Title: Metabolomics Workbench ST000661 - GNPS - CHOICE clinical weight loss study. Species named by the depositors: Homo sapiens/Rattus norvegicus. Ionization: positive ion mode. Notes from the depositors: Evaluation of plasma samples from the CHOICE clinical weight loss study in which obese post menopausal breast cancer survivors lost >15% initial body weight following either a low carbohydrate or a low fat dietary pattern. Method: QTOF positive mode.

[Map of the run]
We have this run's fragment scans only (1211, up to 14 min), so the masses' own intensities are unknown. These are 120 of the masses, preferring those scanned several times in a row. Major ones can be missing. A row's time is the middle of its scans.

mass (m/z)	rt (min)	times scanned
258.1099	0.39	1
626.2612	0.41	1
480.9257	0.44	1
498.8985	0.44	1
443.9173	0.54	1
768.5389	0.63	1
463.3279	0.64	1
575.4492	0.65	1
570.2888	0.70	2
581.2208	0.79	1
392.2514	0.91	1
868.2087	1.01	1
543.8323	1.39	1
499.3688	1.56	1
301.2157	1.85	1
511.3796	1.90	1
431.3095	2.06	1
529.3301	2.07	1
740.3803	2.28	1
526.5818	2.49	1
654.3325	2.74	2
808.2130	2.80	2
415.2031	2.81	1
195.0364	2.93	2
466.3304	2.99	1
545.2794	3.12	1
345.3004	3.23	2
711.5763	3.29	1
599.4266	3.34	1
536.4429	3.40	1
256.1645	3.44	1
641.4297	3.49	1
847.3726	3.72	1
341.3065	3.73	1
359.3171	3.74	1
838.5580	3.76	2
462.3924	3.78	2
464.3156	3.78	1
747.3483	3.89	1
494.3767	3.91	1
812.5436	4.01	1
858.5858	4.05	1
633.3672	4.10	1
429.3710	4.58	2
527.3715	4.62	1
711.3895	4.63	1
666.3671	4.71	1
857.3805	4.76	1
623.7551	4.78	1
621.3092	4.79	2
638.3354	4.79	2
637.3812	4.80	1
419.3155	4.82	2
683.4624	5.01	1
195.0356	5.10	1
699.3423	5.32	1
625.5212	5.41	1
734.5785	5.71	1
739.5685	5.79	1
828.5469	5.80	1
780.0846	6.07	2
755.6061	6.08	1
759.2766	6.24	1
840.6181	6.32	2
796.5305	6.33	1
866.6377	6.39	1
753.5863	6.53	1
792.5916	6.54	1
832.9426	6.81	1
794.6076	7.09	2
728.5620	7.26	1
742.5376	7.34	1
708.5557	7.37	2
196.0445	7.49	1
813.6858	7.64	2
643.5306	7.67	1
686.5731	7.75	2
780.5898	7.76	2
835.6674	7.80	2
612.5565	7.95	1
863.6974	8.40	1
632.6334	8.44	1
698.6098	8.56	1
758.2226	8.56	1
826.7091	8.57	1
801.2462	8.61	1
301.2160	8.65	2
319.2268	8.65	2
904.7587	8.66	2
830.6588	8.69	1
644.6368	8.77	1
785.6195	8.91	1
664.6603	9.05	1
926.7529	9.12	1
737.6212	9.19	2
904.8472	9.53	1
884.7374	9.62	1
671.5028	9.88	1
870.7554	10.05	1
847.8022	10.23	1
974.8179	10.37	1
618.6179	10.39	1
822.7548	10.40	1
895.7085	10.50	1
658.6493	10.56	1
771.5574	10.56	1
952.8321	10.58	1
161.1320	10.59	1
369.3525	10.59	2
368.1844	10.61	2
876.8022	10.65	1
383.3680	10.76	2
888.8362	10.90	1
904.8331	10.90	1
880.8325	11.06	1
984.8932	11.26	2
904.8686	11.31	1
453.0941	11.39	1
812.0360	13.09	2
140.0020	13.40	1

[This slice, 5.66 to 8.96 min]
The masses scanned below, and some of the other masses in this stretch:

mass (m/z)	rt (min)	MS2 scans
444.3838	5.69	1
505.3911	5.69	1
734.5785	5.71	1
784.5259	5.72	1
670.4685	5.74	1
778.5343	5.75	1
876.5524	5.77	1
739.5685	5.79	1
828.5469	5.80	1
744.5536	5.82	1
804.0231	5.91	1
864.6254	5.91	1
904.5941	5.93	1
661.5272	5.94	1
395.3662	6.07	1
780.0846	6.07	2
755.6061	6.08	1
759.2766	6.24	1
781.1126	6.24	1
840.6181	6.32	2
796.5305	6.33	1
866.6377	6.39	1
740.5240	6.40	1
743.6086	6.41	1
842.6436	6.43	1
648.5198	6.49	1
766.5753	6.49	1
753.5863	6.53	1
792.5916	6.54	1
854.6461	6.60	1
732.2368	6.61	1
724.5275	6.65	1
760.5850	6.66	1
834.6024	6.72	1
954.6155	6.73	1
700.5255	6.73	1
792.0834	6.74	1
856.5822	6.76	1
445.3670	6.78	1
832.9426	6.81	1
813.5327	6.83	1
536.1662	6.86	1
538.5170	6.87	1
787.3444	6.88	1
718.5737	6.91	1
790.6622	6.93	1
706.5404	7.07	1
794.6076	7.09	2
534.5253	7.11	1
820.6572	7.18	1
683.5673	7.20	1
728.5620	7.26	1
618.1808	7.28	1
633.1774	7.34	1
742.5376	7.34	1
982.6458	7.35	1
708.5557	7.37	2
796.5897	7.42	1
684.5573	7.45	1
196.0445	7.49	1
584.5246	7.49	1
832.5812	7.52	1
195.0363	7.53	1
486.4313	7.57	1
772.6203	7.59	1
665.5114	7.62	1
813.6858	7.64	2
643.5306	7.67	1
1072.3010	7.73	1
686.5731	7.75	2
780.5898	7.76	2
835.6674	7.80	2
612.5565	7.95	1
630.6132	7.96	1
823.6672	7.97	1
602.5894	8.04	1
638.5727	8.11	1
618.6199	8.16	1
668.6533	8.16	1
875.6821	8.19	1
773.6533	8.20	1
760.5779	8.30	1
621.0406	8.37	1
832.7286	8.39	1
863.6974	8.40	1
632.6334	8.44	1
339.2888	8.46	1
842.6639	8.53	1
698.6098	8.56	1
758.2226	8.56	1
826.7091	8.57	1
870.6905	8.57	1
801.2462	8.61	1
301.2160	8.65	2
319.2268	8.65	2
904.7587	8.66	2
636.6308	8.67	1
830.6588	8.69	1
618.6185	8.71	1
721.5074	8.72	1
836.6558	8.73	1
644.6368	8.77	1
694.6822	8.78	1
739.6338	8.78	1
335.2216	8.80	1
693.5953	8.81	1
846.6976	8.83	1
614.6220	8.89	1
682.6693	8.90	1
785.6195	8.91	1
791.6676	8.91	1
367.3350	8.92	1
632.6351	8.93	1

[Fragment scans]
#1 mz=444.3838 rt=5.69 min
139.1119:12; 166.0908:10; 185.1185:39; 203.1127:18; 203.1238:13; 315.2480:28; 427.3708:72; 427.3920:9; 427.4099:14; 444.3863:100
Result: Ion formula probably C29H50NO2+. This ion alone may not settle the call.

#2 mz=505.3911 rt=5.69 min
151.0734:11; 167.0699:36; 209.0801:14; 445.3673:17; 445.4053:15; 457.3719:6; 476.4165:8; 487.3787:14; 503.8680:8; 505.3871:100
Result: Formula candidates: C31H53O5+, score 0.78. Assuming C31H53O5+: assigned product ions: 487.3787 C31H51O4+, 445.3673 C29H49O3+, 209.0801 C11H13O4+, 167.0699 C9H11O3+. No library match.

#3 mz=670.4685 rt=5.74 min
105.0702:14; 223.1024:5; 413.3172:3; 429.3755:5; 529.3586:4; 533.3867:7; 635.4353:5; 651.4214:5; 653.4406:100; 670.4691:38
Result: Tentatively CCCCCCCCCCCCCCCCCC(=O)OCC(O)C1OC(c2ccc(C)cc2)OC2COC(c3ccc(C)cc3)OC21 or a related isomer (C40H60O7, [M+NH4]+). Confidence 0.57.
Fragment ions: 105.0702: C8H9+ | 429.3755: C29H49O2+ | 653.4406: C40H61O7+ loss of NH3 | 670.4691: C40H64NO7+ precursor

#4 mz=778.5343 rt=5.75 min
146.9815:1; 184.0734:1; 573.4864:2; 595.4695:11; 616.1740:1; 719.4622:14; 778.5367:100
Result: Ion formula probably C42H78NNaO8P+. Confidence 0.51.
Fragment ions: 146.9815: C2H5NaO4P+ | 719.4622: C39H69NaO8P+ loss of C3H9N | 778.5367: C42H78NNaO8P+ precursor

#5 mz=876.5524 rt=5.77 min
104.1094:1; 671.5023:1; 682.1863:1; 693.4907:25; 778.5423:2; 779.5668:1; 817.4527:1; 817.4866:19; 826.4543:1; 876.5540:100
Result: C50H80NNaO8P+; most likely C50H80NO8P as [M+Na]+. No structure assigned. Confidence 0.78. Class: Glycerophospholipids. This scan alone may not settle the call.
Fragment ions: 693.4907: C47H65O4+ | 876.5540: C50H80NNaO8P+ precursor

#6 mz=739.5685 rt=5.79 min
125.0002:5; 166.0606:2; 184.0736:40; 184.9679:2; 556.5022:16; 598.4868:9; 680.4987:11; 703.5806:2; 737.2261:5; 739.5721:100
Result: Ion formula probably C40H81N2NaO6P+. This scan alone may not settle the call. Confidence 0.70.
Fragment ions: 680.4987: C37H72NNaO6P+ loss of C3H9N | 739.5721: C40H81N2NaO6P+ precursor

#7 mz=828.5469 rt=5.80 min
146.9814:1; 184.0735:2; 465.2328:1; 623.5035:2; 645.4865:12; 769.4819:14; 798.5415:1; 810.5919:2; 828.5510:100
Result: C46H80NNaO8P+; most likely C46H80NO8P as [M+Na]+. No structure assigned. Confidence 0.87.
Fragment ions: 146.9814: C2H5NaO4P+ | 769.4819: C43H71NaO8P+ loss of C3H9N | 798.5415: C45H78NNaO7P+ loss of CH2O | 828.5510: C46H80NNaO8P+ precursor

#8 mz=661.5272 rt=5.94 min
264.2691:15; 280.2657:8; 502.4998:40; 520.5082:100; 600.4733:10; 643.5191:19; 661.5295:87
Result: Likely the lipid PE-Cer 34:1;O2 (C36H73N2O6P, [M+H]+). Confidence 0.73.
Fragment ions: 264.2691: C18H34N+ | 502.4998: C34H64NO+ | 520.5082: C34H66NO2+ | 600.4733: C34H67NO5P+ loss of C2H7NO | 643.5191: C36H72N2O5P+ loss of H2O | 661.5295: C36H74N2O6P+ precursor

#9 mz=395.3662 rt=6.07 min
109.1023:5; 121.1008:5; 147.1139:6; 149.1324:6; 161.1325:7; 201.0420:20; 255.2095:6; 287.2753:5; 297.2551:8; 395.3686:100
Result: Ion formula probably C29H47+. This scan alone may not settle the call.

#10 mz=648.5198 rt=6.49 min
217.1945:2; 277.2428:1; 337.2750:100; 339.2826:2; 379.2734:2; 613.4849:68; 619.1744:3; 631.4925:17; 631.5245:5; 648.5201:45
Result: Ion formula probably C39H70NO6+.
Fragment ions: 337.2750: C21H37O3+ | 613.4849: C39H65O5+ loss of H2O + NH3 | 631.4925: C39H67O6+ loss of NH3 | 648.5201: C39H70NO6+ precursor

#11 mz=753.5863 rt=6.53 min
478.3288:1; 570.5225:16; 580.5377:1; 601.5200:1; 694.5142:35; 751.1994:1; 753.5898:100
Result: C41H83N2NaO6P+; most likely C41H83N2O6P as [M+Na]+. No structure assigned. Confidence 0.86. Class: Sphingolipids.
Fragment ions: 694.5142: C38H74NNaO6P+ loss of C3H9N | 753.5898: C41H83N2NaO6P+ precursor

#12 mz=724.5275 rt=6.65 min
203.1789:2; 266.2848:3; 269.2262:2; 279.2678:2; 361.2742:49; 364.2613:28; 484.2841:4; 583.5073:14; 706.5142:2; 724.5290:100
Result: A weak lead: PE O-36:5, C41H74NO7P, [M+H]+. Confidence 0.59.
Fragment ions: 203.1789: C15H23+ | 266.2848: C18H36N+ | 279.2678: C19H35O+ | 361.2742: C23H37O3+ | 364.2613: C18H39NO4P+ | 484.2841: C25H43NO6P+ | 583.5073: C39H67O3+ | 724.5290: C41H75NO7P+ precursor

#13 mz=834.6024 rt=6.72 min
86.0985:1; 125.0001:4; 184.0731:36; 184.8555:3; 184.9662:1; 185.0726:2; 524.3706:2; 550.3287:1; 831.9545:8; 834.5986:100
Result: Fragments are those of a phosphatidylcholine. Mass fits PC 40:6, C48H84NO8P, as [M+H]+.
Fragment ions: 125.0001: C2H6O4P+ | 184.0731: C5H15NO4P+ | 524.3706: C26H55NO7P+ | 834.5986: C48H85NO8P+ precursor

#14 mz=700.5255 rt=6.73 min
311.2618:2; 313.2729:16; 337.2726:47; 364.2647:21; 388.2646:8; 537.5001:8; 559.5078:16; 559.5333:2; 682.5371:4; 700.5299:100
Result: A weak lead: PE O-34:3, C39H74NO7P, [M+H]+. Confidence 0.55.
Fragment ions: 313.2729: C19H37O3+ | 337.2726: C21H37O3+ | 364.2647: C25H34NO+ | 559.5078: C37H67O3+ | 700.5299: C39H75NO7P+ precursor

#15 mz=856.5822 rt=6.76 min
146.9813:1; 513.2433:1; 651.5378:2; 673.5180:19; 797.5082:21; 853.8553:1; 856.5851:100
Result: Elutes with scan 13, and together they fit one molecule, C48H84NO8P, as [M+H]+ there and [M+Na]+ here. That would make the ion C48H84NNaO8P+.
Fragment ions: 797.5082: C45H75NaO8P+ loss of C3H9N | 856.5851: C48H84NNaO8P+ precursor

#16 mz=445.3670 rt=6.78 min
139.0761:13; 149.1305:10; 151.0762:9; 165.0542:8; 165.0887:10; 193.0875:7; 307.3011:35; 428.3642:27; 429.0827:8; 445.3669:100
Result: Ion formula C29H49O3+; adduct and structure open. This scan alone may not settle the call. Confidence 0.96.
Fragment ions: 139.0761: C8H11O2+ | 151.0762: C9H11O2+ | 165.0542: C9H9O3+ | 307.3011: C21H39O+ | 428.3642: C29H48O2+• | 445.3669: C29H49O3+ precursor
Chance of each structure for C29H48O3 [M+H]+: CC(=CCC1=C(C)C(=O)C2(C)OC2(C)C1=O)CCCC(C)CCCC(C)CCCC(C)C (7%) | Cc1c(C)c2c(c(C=O)c1O)CCC(C)(CCCC(C)CCCC(C)CCCC(C)C)O2 (3%) | none of these (90%)

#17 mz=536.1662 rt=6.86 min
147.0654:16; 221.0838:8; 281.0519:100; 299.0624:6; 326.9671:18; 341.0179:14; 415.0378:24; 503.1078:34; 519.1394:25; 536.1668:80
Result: Reads as siloxane background ion. Confidence 0.95.

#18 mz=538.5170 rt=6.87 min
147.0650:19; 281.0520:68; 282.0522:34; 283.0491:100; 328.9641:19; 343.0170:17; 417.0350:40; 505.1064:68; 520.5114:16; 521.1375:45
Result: Ion formula C34H68NO3+; adduct and structure open. Some main peaks are unassigned, so the spectrum may be mixed.

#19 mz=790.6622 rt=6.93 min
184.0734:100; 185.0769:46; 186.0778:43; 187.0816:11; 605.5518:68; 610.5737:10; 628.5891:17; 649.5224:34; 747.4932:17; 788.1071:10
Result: Ion formula probably C45H91NO7P+. What was isolated is the M+2 isotope of that ion.

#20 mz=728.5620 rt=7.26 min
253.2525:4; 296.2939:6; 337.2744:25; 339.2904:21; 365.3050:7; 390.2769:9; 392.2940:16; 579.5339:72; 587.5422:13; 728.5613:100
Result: Likely the lipid PE O-36:3 (C41H78NO7P, [M+H]+). This scan alone may not settle the call. Confidence 0.79.
Fragment ions: 253.2525: C17H33O+ | 296.2939: C19H38NO+ | 337.2744: C21H37O3+ | 339.2904: C21H39O3+ | 365.3050: C23H41O3+ | 390.2769: C20H41NO4P+ | 579.5339: C37H71O4+ | 587.5422: C39H71O3+ | 728.5613: C41H79NO7P+ precursor

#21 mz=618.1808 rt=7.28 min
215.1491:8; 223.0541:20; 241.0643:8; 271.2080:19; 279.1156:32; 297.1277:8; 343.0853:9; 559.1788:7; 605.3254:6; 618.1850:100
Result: No formula scored well. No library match.

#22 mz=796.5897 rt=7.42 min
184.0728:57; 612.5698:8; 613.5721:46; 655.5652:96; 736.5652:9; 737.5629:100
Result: Ion formula probably C45H83NO8P+. Confidence 0.87. Class: Glycerophospholipids.
Fragment ions: 184.0728: C5H15NO4P+ | 655.5652: C43H75O4+ | 736.5652: C43H79NO6P+ loss of C2H4O2

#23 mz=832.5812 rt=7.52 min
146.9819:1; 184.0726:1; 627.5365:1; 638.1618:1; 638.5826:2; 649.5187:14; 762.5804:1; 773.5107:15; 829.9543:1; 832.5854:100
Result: C46H84NNaO8P+; most likely C46H84NO8P as [M+Na]+. No structure assigned. Confidence 0.80.
Fragment ions: 627.5365: C41H71O4+ | 773.5107: C43H75NaO8P+ loss of C3H9N | 832.5854: C46H84NNaO8P+ precursor

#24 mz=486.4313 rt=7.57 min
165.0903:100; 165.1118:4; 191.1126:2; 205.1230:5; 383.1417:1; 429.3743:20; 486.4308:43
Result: Ion formula C32H56NO2+; adduct and structure open. This scan alone may not settle the call. Confidence 0.96.
Fragment ions: 165.0903: C10H13O2+ | 205.1230: C13H17O2+ | 429.3743: C29H49O2+ loss of C3H7N | 486.4308: C32H56NO2+ precursor

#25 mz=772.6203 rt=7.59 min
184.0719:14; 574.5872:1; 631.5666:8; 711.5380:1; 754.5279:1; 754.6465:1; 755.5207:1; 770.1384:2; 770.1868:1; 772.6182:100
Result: Ion formula probably C44H87NO7P+.

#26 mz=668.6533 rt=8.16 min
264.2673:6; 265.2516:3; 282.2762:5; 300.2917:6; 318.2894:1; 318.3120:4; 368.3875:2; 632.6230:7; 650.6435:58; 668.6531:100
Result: A weak lead: Cer 42:0;O3, C42H85NO4, [M+H]+. Confidence 0.64.
Fragment ions: 265.2516: C18H33O+ | 300.2917: C18H38NO2+ | 368.3875: C24H50NO+ | 650.6435: C42H84NO3+ loss of H2O | 668.6531: C42H86NO4+ precursor

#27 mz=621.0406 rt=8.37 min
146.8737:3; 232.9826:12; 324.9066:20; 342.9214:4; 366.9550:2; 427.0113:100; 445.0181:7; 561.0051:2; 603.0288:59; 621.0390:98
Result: Losses from the precursor: H2O to 603.0288. No formula scored well. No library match.

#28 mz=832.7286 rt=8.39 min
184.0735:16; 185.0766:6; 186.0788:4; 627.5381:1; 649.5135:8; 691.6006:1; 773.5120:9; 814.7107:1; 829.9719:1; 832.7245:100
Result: A weak lead: SM 42:1;O2, C47H95N2O6P, [M+NH4]+. This ion alone may not settle the call. Confidence 0.54.
Fragment ions: 184.0735: C5H15NO4P+ | 691.6006: C40H84O6P+ | 832.7245: C47H99N3O6P+ precursor

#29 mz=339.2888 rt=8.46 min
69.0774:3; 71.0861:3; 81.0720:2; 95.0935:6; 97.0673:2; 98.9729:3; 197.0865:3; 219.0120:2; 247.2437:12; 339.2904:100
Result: By mass alone: 71.0861 C5H11+. No formula scored well. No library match.

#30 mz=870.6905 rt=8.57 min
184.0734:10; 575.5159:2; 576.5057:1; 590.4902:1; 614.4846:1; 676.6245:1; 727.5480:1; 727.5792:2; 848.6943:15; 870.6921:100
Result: Lipid: PC 42:2 (C50H96NO8P, [M+H]+). Sum composition; the individual chains are not resolved.
Fragment ions: 184.0734: C5H15NO4P+ | 575.5159: C34H72O4P+ | 590.4902: C33H69NO5P+ | 676.6245: C43H82NO4+ | 870.6921: C50H97NO8P+ precursor

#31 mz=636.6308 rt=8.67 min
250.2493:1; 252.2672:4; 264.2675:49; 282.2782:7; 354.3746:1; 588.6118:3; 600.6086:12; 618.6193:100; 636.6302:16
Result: [M+H]+ of Cer 18:1;O2/23:0, C41H81NO3 (rule-based lipid annotation). Double-bond positions are not determined.
Fragment ions: 282.2782: C18H36NO+ | 600.6086: C41H78NO+ loss of 2 H2O | 618.6193: C41H80NO2+ loss of H2O | 636.6302: C41H82NO3+ precursor

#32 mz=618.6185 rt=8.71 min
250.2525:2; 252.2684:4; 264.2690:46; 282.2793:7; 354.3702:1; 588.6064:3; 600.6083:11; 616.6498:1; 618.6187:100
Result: Appears at about the same time as scan 31, and the two masses fit one molecule, C41H81NO3, as [M+H]+ there and [M+H-H2O]+ here. The ion is then C41H80NO2+.
Fragment ions: 250.2525: C17H32N+ | 252.2684: C17H34N+ | 264.2690: C18H34N+ | 282.2793: C18H36NO+ | 588.6064: C40H78NO+ loss of CH2O | 600.6083: C41H78NO+ loss of H2O | 618.6187: C41H80NO2+ precursor

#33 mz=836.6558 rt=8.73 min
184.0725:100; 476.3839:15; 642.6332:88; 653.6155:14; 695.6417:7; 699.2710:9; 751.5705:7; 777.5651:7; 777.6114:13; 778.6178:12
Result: Formula only (level 4): ion C49H91NO7P+; adduct uncertain.

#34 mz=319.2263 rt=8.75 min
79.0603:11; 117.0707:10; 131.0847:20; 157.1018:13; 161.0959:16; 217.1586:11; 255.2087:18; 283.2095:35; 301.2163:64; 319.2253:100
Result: Ion formula C20H31O3+; adduct and structure open. Confidence 1.00.
Fragment ions: 117.0707: C9H9+ | 131.0847: C10H11+ | 157.1018: C12H13+ | 161.0959: C11H13O+ | 217.1586: C15H21O+ | 301.2163: C20H29O2+ loss of H2O | 319.2253: C20H31O3+ precursor

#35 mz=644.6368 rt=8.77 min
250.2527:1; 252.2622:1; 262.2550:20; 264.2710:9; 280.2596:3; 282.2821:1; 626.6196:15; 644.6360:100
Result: Lipid: Cer 43:2;O2 (C43H83NO3, [M+H-H2O]+). Only the total of carbons and double bonds is known.
Fragment ions: 250.2527: C17H32N+ | 644.6360: C43H82NO2+ precursor

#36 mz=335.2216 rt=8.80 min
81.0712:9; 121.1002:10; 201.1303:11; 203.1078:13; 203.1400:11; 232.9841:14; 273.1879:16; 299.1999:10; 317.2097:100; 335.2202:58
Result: C20H31O4+; most likely C20H30O4 as [M+H]+. No structure assigned.

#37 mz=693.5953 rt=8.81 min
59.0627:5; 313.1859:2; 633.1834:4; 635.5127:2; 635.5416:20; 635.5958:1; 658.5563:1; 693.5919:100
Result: Ion formula probably C43H79O6+. What was isolated is the M+2 isotope of that ion.

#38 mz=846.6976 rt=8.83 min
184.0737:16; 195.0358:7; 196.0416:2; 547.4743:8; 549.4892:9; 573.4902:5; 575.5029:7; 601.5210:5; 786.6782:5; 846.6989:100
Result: Lipid: PC 40:0 (C48H96NO8P, [M+H]+). Only the total of carbons and double bonds is known.
Fragment ions: 184.0737: C5H15NO4P+ | 549.4892: C35H65O4+ | 786.6782: C46H93NO6P+ loss of C2H4O2 | 846.6989: C48H97NO8P+ precursor

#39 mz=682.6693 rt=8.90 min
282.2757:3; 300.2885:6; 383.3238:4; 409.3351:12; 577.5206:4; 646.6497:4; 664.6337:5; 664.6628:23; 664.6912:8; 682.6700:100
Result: C43H88NO4+; most likely C43H87NO4 as [M+H]+. No structure assigned.

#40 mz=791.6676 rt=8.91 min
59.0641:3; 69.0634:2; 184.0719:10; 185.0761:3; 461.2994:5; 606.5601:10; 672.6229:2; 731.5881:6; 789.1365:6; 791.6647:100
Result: Ion formula probably C44H92N2O7P+. This scan alone may not settle the call.

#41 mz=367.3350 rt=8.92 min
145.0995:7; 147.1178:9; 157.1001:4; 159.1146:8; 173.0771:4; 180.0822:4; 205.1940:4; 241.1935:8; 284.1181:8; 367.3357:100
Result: By mass alone: 147.1178 C11H15+. No formula scored well. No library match.

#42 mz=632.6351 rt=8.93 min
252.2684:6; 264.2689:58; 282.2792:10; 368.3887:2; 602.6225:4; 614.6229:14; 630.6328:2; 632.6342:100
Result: Lipid: Cer 18:1;O2/24:0 (C42H83NO3, [M+H-H2O]+). Double-bond positions are not determined.
Fragment ions: 252.2684: C17H34N+ | 264.2689: C18H34N+ | 282.2792: C18H36NO+ | 602.6225: C41H80NO+ loss of CH2O | 614.6229: C42H80NO+ loss of H2O | 632.6342: C42H82NO2+ precursor

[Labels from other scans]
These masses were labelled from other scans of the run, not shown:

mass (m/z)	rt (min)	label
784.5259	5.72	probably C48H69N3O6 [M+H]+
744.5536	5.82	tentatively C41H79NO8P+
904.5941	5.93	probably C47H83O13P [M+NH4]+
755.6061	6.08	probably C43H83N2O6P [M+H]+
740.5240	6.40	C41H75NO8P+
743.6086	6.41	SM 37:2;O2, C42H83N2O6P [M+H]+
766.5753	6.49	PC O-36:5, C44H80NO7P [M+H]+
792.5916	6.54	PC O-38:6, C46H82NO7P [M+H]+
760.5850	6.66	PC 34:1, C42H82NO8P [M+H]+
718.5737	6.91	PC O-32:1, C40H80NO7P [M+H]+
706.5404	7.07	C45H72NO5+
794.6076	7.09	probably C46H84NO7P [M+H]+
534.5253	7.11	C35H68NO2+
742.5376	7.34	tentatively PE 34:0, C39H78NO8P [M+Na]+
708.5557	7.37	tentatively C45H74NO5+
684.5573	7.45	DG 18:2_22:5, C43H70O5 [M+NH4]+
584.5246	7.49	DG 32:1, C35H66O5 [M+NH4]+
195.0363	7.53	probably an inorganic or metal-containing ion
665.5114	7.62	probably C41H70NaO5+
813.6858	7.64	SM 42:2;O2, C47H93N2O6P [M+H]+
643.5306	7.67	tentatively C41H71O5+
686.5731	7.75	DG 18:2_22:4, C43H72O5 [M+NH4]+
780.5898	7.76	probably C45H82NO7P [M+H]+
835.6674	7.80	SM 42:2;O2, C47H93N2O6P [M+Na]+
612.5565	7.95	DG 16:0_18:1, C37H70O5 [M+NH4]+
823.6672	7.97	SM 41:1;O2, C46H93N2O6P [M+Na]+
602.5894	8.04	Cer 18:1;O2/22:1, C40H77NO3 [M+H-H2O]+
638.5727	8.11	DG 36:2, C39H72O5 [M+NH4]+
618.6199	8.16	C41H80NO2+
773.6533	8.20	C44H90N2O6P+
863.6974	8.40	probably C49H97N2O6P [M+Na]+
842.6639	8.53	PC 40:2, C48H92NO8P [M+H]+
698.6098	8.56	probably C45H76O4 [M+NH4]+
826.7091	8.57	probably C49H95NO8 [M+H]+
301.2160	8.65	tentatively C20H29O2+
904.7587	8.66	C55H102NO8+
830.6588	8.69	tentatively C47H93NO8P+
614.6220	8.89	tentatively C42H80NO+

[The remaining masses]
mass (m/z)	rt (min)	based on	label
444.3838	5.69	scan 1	tentatively C29H50NO2+
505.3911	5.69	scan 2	unknown
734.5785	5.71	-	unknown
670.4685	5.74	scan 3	tentatively CCCCCCCCCCCCCCCCCC(=O)OCC(O)C1OC(c2ccc(C)cc2)OC2COC(c3ccc(C)cc3)OC21 or an isomer, C40H60O7 [M+NH4]+, usually a lab contaminant
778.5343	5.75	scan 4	tentatively C42H78NNaO8P+
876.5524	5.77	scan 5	probably C50H80NO8P [M+Na]+
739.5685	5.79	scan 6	tentatively C40H81N2NaO6P+
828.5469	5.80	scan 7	probably C46H80NO8P [M+Na]+
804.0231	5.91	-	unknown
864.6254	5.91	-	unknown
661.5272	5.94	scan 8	likely PE-Cer 34:1;O2, C36H73N2O6P [M+H]+
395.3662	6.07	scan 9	tentatively C29H47+
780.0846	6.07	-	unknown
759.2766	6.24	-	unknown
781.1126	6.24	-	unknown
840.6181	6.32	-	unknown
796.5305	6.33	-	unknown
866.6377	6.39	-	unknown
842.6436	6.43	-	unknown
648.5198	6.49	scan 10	tentatively C39H70NO6+
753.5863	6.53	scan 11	probably C41H83N2O6P [M+Na]+
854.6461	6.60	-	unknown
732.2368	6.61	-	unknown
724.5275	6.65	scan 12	tentatively PE O-36:5, C41H74NO7P [M+H]+
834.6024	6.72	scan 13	PC 40:6, C48H84NO8P [M+H]+
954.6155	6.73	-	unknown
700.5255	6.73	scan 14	tentatively PE O-34:3, C39H74NO7P [M+H]+
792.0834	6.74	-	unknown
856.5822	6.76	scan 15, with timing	probably [M+Na]+ of the molecule that gives 834.6024 (PC 40:6)
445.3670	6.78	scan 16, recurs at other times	probably C29H49O3+ (perhaps background, or a peak's tail)
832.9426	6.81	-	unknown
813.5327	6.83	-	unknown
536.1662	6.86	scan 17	probably a siloxane background ion
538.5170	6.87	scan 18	probably C34H68NO3+ (the spectrum may be mixed)
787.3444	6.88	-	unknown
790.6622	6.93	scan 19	perhaps an isotope peak of C45H91NO7P+
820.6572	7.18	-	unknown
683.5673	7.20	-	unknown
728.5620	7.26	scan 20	likely PE O-36:3, C41H78NO7P [M+H]+
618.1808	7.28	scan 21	unknown
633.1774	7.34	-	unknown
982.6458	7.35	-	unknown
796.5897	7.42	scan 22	tentatively C45H83NO8P+
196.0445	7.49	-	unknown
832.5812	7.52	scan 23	probably C46H84NO8P [M+Na]+
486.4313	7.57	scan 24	probably C32H56NO2+
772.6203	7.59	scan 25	tentatively C44H87NO7P+
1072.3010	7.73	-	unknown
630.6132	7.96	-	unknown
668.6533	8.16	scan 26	tentatively Cer 42:0;O3, C42H85NO4 [M+H]+
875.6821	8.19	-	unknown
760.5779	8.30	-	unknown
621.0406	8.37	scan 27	unknown
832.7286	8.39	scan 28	tentatively SM 42:1;O2, C47H95N2O6P [M+NH4]+
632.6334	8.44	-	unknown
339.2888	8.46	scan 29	unknown
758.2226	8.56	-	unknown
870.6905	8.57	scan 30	PC 42:2, C50H96NO8P [M+H]+
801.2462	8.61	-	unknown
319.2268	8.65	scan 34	C20H31O3+
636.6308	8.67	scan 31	Cer 18:1;O2/23:0, C41H81NO3 [M+H]+
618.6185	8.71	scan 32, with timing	probably [M+H-H2O]+ of the molecule that gives 636.6308 (Cer 18:1;O2/23:0)
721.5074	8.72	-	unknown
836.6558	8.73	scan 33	C49H91NO7P+
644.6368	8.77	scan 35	Cer 43:2;O2, C43H83NO3 [M+H-H2O]+
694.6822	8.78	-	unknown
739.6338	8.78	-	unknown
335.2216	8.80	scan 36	probably C20H30O4 [M+H]+
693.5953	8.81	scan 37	perhaps an isotope peak of C43H79O6+
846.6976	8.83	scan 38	PC 40:0, C48H96NO8P [M+H]+
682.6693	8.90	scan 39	probably C43H87NO4 [M+H]+
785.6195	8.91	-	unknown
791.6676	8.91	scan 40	tentatively C44H92N2O7P+
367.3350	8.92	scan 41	unknown
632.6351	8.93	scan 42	Cer 18:1;O2/24:0, C42H83NO3 [M+H-H2O]+

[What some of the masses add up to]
- At 6.72 min, 2 masses probably come from one molecule, PC 40:6 (C48H84NO8P): 834.6024 [M+H]+ and 856.5822 [M+Na]+.
- At 8.67 min, 2 masses probably come from one molecule, Cer 18:1;O2/23:0 (C41H81NO3): 636.6308 [M+H]+ and 618.6185 [M+H-H2O]+.